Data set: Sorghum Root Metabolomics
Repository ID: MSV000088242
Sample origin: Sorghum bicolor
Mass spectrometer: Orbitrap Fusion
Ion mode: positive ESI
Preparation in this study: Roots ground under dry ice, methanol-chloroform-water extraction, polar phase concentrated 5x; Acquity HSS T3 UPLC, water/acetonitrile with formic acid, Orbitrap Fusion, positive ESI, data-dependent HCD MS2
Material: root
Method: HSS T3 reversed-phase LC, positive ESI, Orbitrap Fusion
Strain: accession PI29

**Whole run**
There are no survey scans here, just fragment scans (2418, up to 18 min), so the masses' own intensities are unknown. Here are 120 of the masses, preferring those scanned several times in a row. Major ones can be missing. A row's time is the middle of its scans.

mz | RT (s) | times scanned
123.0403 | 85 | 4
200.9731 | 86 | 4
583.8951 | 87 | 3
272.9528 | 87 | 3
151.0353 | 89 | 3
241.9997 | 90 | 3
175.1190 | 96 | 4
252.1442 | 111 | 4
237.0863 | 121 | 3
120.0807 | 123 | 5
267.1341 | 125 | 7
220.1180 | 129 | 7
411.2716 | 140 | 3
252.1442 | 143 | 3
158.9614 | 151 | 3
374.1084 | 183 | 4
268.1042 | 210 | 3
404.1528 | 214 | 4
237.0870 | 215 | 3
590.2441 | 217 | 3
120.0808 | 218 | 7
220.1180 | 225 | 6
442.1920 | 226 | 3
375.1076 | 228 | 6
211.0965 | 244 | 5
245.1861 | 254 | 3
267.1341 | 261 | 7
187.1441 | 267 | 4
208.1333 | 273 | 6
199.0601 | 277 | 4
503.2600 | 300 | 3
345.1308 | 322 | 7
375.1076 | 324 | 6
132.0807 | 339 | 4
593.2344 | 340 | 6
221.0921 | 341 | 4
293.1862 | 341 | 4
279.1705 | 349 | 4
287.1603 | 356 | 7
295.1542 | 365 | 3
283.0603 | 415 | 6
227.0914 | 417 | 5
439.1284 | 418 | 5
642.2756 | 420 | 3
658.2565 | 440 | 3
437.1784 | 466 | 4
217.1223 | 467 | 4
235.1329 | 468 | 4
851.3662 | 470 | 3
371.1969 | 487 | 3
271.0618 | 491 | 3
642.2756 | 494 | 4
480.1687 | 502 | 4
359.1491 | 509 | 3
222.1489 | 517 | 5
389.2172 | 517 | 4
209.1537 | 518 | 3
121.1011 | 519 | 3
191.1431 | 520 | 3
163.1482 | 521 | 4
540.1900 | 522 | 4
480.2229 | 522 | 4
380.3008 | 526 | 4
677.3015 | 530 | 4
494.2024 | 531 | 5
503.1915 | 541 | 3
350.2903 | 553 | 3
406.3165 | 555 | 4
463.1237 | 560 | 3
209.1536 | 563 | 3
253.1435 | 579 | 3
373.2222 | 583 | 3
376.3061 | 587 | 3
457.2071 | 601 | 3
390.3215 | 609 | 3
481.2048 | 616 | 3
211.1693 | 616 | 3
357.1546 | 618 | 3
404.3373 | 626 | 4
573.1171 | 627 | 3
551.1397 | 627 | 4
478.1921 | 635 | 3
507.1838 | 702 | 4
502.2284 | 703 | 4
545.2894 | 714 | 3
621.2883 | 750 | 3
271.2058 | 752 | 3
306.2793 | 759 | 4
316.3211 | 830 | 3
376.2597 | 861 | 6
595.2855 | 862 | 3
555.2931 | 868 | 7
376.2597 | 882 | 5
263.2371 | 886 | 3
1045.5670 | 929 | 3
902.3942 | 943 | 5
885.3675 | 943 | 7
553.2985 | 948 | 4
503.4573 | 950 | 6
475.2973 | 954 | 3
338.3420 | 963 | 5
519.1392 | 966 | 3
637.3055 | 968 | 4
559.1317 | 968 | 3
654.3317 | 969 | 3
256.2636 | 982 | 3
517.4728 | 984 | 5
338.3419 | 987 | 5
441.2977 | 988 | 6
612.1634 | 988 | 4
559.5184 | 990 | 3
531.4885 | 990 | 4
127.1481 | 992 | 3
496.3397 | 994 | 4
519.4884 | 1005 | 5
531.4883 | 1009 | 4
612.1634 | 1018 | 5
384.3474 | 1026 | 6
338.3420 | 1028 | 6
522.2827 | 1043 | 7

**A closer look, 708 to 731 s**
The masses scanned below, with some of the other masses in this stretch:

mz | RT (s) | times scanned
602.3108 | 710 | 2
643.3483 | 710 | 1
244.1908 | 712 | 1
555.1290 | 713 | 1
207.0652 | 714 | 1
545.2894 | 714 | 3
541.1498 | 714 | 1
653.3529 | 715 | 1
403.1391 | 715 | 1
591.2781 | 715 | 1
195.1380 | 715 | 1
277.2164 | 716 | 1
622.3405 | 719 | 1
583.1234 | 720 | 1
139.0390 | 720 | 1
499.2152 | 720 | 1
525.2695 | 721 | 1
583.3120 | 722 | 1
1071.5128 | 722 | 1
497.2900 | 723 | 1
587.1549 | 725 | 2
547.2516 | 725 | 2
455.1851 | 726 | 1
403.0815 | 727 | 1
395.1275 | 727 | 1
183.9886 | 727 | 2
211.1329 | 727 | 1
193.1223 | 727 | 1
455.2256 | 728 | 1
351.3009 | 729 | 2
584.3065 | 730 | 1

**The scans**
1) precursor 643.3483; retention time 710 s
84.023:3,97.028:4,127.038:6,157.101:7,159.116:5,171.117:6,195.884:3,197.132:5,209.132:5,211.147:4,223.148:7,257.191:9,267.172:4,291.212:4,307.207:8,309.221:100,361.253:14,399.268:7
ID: Composition C36H51O10+; not identified further.
Annotated peaks: 97.028 = C5H5O2+; 127.038 = C6H7O3+; 157.101 = C12H13+; 159.116 = C12H15+; 171.117 = C13H15+; 197.132 = C15H17+; 209.132 = C16H17+; 211.147 = C16H19+; 223.148 = C17H19+; 309.221 = C22H29O+; 399.268 = C29H35O+

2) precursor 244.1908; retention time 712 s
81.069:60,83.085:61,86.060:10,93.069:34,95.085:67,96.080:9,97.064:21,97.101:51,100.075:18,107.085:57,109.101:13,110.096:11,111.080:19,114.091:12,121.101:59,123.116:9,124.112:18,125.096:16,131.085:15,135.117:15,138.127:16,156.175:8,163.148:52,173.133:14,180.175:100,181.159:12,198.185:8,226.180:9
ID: Likely formula C13H25NO3 ([M+H]+, ion C13H26NO3+). Likely class: Fatty Acyls.
Chance of each structure for C13H25NO3 [M+H]+: 13-amino-13-oxotridecanoic acid, NC(=O)CCCCCCCCCCCC(=O)O (in silico), p=14%; none of these, p=86%
Annotated peaks: 81.069 = C6H9+; 83.085 = C6H11+; 86.060 = C4H8NO+; 93.069 = C7H9+; 95.085 = C7H11+; 96.080 = C6H10N+; 97.064 = C6H9O+; 97.101 = C7H13+; 100.075 = C5H10NO+; 107.085 = C8H11+; 109.101 = C8H13+; 110.096 = C7H12N+; 111.080 = C7H11O+; 114.091 = C6H12NO+; 121.101 = C9H13+; 123.116 = C9H15+; 124.112 = C8H14N+; 125.096 = C8H13O+; 131.085 = C10H11+; 135.117 = C10H15+; 138.127 = C9H16N+; 156.175 = C10H22N+ loss of C3H4O3; 163.148 = C12H19+; 173.133 = C13H17+; 180.175 = C12H22N+ loss of CH2O2 + H2O; 181.159 = C12H21O+ loss of CH5NO2; 198.185 = C12H24NO+ loss of CH2O2; 226.180 = C13H24NO2+ loss of H2O

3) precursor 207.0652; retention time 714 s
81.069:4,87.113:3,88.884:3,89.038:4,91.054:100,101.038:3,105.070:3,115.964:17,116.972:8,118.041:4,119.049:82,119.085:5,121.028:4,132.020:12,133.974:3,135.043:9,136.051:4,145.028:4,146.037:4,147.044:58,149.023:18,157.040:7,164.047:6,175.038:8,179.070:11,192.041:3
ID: Composition C11H11O4+; not identified further. Likely class: Cinnamic acids and derivatives.
Annotated peaks: 89.038 = C7H5+; 91.054 = C7H7+; 119.049 = C8H7O+ loss of C3H4O3; 119.085 = C9H11+ loss of C2O4; 135.043 = C8H7O2+ loss of C3H4O2; 145.028 = C9H5O2+ loss of C2H6O2; 147.044 = C9H7O2+ loss of C2H4O2; 149.023 = C8H5O3+ loss of C3H6O; 175.038 = C10H7O3+ loss of CH4O; 179.070 = C10H11O3+ loss of CO

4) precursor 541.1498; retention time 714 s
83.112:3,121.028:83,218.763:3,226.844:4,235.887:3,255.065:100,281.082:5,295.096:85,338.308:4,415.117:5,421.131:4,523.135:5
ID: Formula candidates: C31H25O9+, score 0.77. If right, neutral C31H24O9, [M+H]+. If C31H25O9+: assigned product ions: 415.117 C25H19O6+, 295.096 C18H15O4+, 255.065 C15H11O4+, 121.028 C7H5O2+.

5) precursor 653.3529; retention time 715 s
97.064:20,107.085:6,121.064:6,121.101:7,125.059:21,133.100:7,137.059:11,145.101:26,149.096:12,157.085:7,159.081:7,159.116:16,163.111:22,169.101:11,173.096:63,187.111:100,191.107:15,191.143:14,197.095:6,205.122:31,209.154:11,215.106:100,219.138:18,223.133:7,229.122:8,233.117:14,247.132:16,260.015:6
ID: Best ion formula, uncertain: C34H53O12+.
Annotated peaks: 97.064 = C6H9O+; 107.085 = C8H11+; 121.064 = C8H9O+; 121.101 = C9H13+; 125.059 = C7H9O2+; 133.100 = C10H13+; 137.059 = C8H9O2+; 145.101 = C11H13+; 149.096 = C10H13O+; 157.085 = C8H13O3+; 159.081 = C11H11O+; 159.116 = C12H15+; 163.111 = C11H15O+; 169.101 = C13H13+; 173.096 = C12H13O+; 187.111 = C13H15O+; 191.107 = C12H15O2+; 191.143 = C13H19O+; 197.095 = C14H13O+; 205.122 = C13H17O2+; 209.154 = C13H21O2+; 215.106 = C14H15O2+; 219.138 = C14H19O2+; 229.122 = C15H17O2+; 233.117 = C14H17O3+; 247.132 = C15H19O3+

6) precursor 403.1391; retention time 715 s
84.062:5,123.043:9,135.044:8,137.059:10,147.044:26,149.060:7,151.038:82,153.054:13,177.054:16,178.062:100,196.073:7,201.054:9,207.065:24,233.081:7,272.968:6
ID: Best ion formula, uncertain: C21H23O8+.
Annotated peaks: 123.043 = C7H7O2+; 135.044 = C8H7O2+; 137.059 = C8H9O2+; 147.044 = C9H7O2+; 149.060 = C9H9O2+; 151.038 = C8H7O3+; 153.054 = C8H9O3+; 177.054 = C10H9O3+; 178.062 = C10H10O3+•; 201.054 = C12H9O3+; 207.065 = C11H11O4+; 233.081 = C13H13O4+

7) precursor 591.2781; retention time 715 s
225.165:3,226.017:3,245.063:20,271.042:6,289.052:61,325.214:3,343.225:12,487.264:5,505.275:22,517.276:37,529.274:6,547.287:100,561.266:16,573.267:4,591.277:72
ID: Likely formula C29H44O11 ([M+Na]+, ion C29H44NaO11+).
Annotated peaks: 245.063 = C8H14NaO7+; 271.042 = C9H12NaO8+; 289.052 = C9H14NaO9+; 343.225 = C22H31O3+; 487.264 = C26H40NaO7+; 505.275 = C26H42NaO8+ loss of C3H2O3; 517.276 = C27H42NaO8+ loss of C2H2O3; 529.274 = C28H42NaO8+ loss of CH2O3; 547.287 = C28H44NaO9+ loss of CO2; 561.266 = C28H42NaO10+ loss of CH2O; 591.277 = precursor

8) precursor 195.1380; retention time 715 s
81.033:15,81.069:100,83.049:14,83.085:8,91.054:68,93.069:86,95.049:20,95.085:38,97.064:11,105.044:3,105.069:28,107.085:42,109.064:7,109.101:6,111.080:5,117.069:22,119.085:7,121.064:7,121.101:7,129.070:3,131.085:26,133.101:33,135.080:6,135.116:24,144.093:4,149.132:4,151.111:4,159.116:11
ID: Composition C12H19O2+; not identified further.
Annotated peaks: 81.033 = C5H5O+; 81.069 = C6H9+; 83.049 = C5H7O+; 83.085 = C6H11+; 91.054 = C7H7+; 93.069 = C7H9+; 95.049 = C6H7O+; 95.085 = C7H11+; 97.064 = C6H9O+ loss of C6H10O; 105.069 = C8H9+ loss of C4H10O2; 107.085 = C8H11+ loss of C4H8O2; 109.064 = C7H9O+ loss of C5H10O; 109.101 = C8H13+ loss of C4H6O2; 111.080 = C7H11O+ loss of C5H8O; 117.069 = C9H9+; 119.085 = C9H11+ loss of C3H8O2; 121.064 = C8H9O+ loss of C4H10O; 121.101 = C9H13+ loss of C3H6O2; 131.085 = C10H11+; 133.101 = C10H13+ loss of C2H6O2; 135.080 = C9H11O+ loss of C3H8O; 135.116 = C10H15+ loss of C2H4O2; 149.132 = C11H17+ loss of CH2O2; 151.111 = C10H15O+ loss of C2H4O; 159.116 = C12H15+ loss of 2 H2O

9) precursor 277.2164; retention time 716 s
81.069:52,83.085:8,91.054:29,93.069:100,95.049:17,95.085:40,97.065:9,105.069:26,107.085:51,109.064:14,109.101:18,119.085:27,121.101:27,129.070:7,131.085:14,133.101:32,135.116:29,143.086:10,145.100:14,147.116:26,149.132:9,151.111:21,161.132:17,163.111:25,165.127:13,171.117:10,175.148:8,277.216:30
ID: Composition C18H29O2+; not identified further.
Annotated peaks: 81.069 = C6H9+; 83.085 = C6H11+; 91.054 = C7H7+; 93.069 = C7H9+; 95.049 = C6H7O+; 95.085 = C7H11+; 97.065 = C6H9O+; 105.069 = C8H9+; 107.085 = C8H11+; 109.064 = C7H9O+; 109.101 = C8H13+; 119.085 = C9H11+; 121.101 = C9H13+; 129.070 = C10H9+; 131.085 = C10H11+; 133.101 = C10H13+; 135.116 = C10H15+; 143.086 = C11H11+; 145.100 = C11H13+; 147.116 = C11H15+; 149.132 = C11H17+; 151.111 = C10H15O+; 161.132 = C12H17+; 163.111 = C11H15O+; 165.127 = C11H17O+; 175.148 = C13H19+; 277.216 = precursor

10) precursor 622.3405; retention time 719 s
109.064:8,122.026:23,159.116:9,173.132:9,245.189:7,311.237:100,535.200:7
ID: Best ion formula, uncertain: C33H52NO8S+.
Annotated peaks: 109.064 = C7H9O+; 122.026 = C3H8NO2S+; 159.116 = C12H15+; 173.132 = C13H17+; 245.189 = C17H25O+; 311.237 = C22H31O+

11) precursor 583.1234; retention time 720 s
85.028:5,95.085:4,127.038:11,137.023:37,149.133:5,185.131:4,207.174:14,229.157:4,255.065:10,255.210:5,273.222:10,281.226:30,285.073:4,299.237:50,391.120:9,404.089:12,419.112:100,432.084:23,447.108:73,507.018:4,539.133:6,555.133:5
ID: Best ion formula, uncertain: C32H23O11+.

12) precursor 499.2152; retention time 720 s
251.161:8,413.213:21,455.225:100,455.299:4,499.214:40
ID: Likely formula C22H36O11 ([M+Na]+, ion C22H36NaO11+).
Annotated peaks: 251.161 = C13H24NaO3+; 413.213 = C19H34NaO8+ loss of C3H2O3; 455.225 = C21H36NaO9+ loss of CO2; 499.214 = precursor

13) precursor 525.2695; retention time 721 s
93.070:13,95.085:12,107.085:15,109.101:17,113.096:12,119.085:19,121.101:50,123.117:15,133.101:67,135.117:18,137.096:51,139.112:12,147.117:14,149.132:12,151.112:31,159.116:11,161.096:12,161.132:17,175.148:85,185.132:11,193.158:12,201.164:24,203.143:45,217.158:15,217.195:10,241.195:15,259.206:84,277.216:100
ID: Composition C27H41O10+; not identified further.
Annotated peaks: 93.070 = C7H9+; 95.085 = C7H11+; 107.085 = C8H11+; 109.101 = C8H13+; 113.096 = C7H13O+; 119.085 = C9H11+; 121.101 = C9H13+; 123.117 = C9H15+; 133.101 = C10H13+; 135.117 = C10H15+; 137.096 = C9H13O+; 139.112 = C9H15O+; 147.117 = C11H15+; 149.132 = C11H17+; 151.112 = C10H15O+; 159.116 = C12H15+; 161.096 = C11H13O+; 161.132 = C12H17+; 175.148 = C13H19+; 185.132 = C14H17+; 193.158 = C13H21O+; 201.164 = C15H21+; 203.143 = C14H19O+; 217.158 = C15H21O+; 217.195 = C16H25+; 241.195 = C18H25+; 259.206 = C18H27O+; 277.216 = C18H29O2+

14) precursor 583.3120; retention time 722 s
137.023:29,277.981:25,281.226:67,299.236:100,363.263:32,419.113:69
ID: Best ion formula, uncertain: C30H47O11+. A better scan would help confirm this.
Annotated peaks: 137.023 = C7H5O3+; 281.226 = C21H29+; 299.236 = C21H31O+

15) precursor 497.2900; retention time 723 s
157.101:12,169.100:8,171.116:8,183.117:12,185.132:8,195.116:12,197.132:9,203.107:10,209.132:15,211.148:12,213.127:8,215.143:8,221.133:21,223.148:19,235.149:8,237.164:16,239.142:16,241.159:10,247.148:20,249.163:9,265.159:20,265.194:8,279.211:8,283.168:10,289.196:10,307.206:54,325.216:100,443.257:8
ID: Composition C30H41O6+; not identified further.

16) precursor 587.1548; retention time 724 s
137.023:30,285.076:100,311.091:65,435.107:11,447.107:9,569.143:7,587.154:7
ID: Best ion formula, uncertain: C32H27O11+.

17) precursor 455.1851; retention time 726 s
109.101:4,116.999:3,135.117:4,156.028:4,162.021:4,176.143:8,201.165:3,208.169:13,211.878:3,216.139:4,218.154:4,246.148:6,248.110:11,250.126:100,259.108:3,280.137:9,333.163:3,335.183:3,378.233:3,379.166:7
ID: Best ion formula, uncertain: C21H31N2O7S+.
Chance of each structure for C21H30N2O7S [M+H]+: CCc1cccc(C)c1N(C(=O)CSCC(NC(=O)CC(=O)O)C(=O)O)C(C)COC, p=48%; none of these, p=52%
Annotated peaks: 135.117 = C10H15+; 156.028 = C6H6NO4+; 162.021 = C5H8NO3S+; 176.143 = C12H18N+; 208.169 = C13H22NO+; 218.154 = C14H20NO+; 246.148 = C15H20NO2+; 248.110 = C14H18NOS+; 250.126 = C14H20NOS+; 379.166 = C19H27N2O4S+ loss of C2H4O3

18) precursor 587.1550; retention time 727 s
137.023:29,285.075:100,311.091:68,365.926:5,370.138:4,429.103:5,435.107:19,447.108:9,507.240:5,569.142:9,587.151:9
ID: Best ion formula, uncertain: C32H27O11+.
Annotated peaks: 137.023 = C7H5O3+; 285.075 = C16H13O5+; 311.091 = C18H15O5+; 435.107 = C24H19O8+; 569.142 = C32H25O10+ loss of H2O; 587.151 = precursor

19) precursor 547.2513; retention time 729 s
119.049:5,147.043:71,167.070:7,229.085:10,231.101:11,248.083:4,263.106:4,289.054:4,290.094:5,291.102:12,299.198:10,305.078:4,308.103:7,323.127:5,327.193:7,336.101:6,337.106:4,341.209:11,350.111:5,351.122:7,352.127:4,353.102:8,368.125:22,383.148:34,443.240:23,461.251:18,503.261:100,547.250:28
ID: Likely formula C27H40O10 ([M+Na]+, ion C27H40NaO10+).

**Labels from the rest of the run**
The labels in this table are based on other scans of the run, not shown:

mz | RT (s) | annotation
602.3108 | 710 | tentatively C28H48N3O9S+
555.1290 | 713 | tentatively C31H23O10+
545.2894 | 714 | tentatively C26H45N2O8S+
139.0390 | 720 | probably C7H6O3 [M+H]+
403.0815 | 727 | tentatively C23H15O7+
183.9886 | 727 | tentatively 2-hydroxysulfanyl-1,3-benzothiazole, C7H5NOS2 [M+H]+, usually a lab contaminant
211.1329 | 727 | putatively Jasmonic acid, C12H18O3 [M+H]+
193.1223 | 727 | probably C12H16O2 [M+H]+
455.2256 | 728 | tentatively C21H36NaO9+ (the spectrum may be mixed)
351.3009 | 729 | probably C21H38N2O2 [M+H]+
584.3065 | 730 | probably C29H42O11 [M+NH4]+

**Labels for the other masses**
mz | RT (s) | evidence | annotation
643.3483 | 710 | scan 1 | C36H51O10+
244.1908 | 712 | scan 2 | probably C13H25NO3 [M+H]+
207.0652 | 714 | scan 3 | C11H11O4+
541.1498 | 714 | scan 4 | unknown
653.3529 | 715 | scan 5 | tentatively C34H53O12+
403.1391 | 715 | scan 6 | tentatively C21H23O8+
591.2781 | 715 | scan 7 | probably C29H44O11 [M+Na]+
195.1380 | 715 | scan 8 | C12H19O2+
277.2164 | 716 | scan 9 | C18H29O2+
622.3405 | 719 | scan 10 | tentatively C33H52NO8S+
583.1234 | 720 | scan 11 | tentatively C32H23O11+
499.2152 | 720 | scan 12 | probably C22H36O11 [M+Na]+
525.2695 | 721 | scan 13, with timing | probably [M+H]+ of the molecule that gives 547.2516 (C27H40O10)
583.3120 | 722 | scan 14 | tentatively C30H47O11+
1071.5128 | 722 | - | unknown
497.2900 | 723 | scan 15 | probably C30H41O6+
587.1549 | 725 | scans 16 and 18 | tentatively C32H27O11+
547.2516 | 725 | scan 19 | probably C27H40O10 [M+Na]+
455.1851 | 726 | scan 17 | tentatively C21H31N2O7S+
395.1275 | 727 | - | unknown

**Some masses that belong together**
- At 725 s, 2 masses probably come from one molecule, C27H40O10: 547.2516 [M+Na]+ and 525.2695 [M+H]+.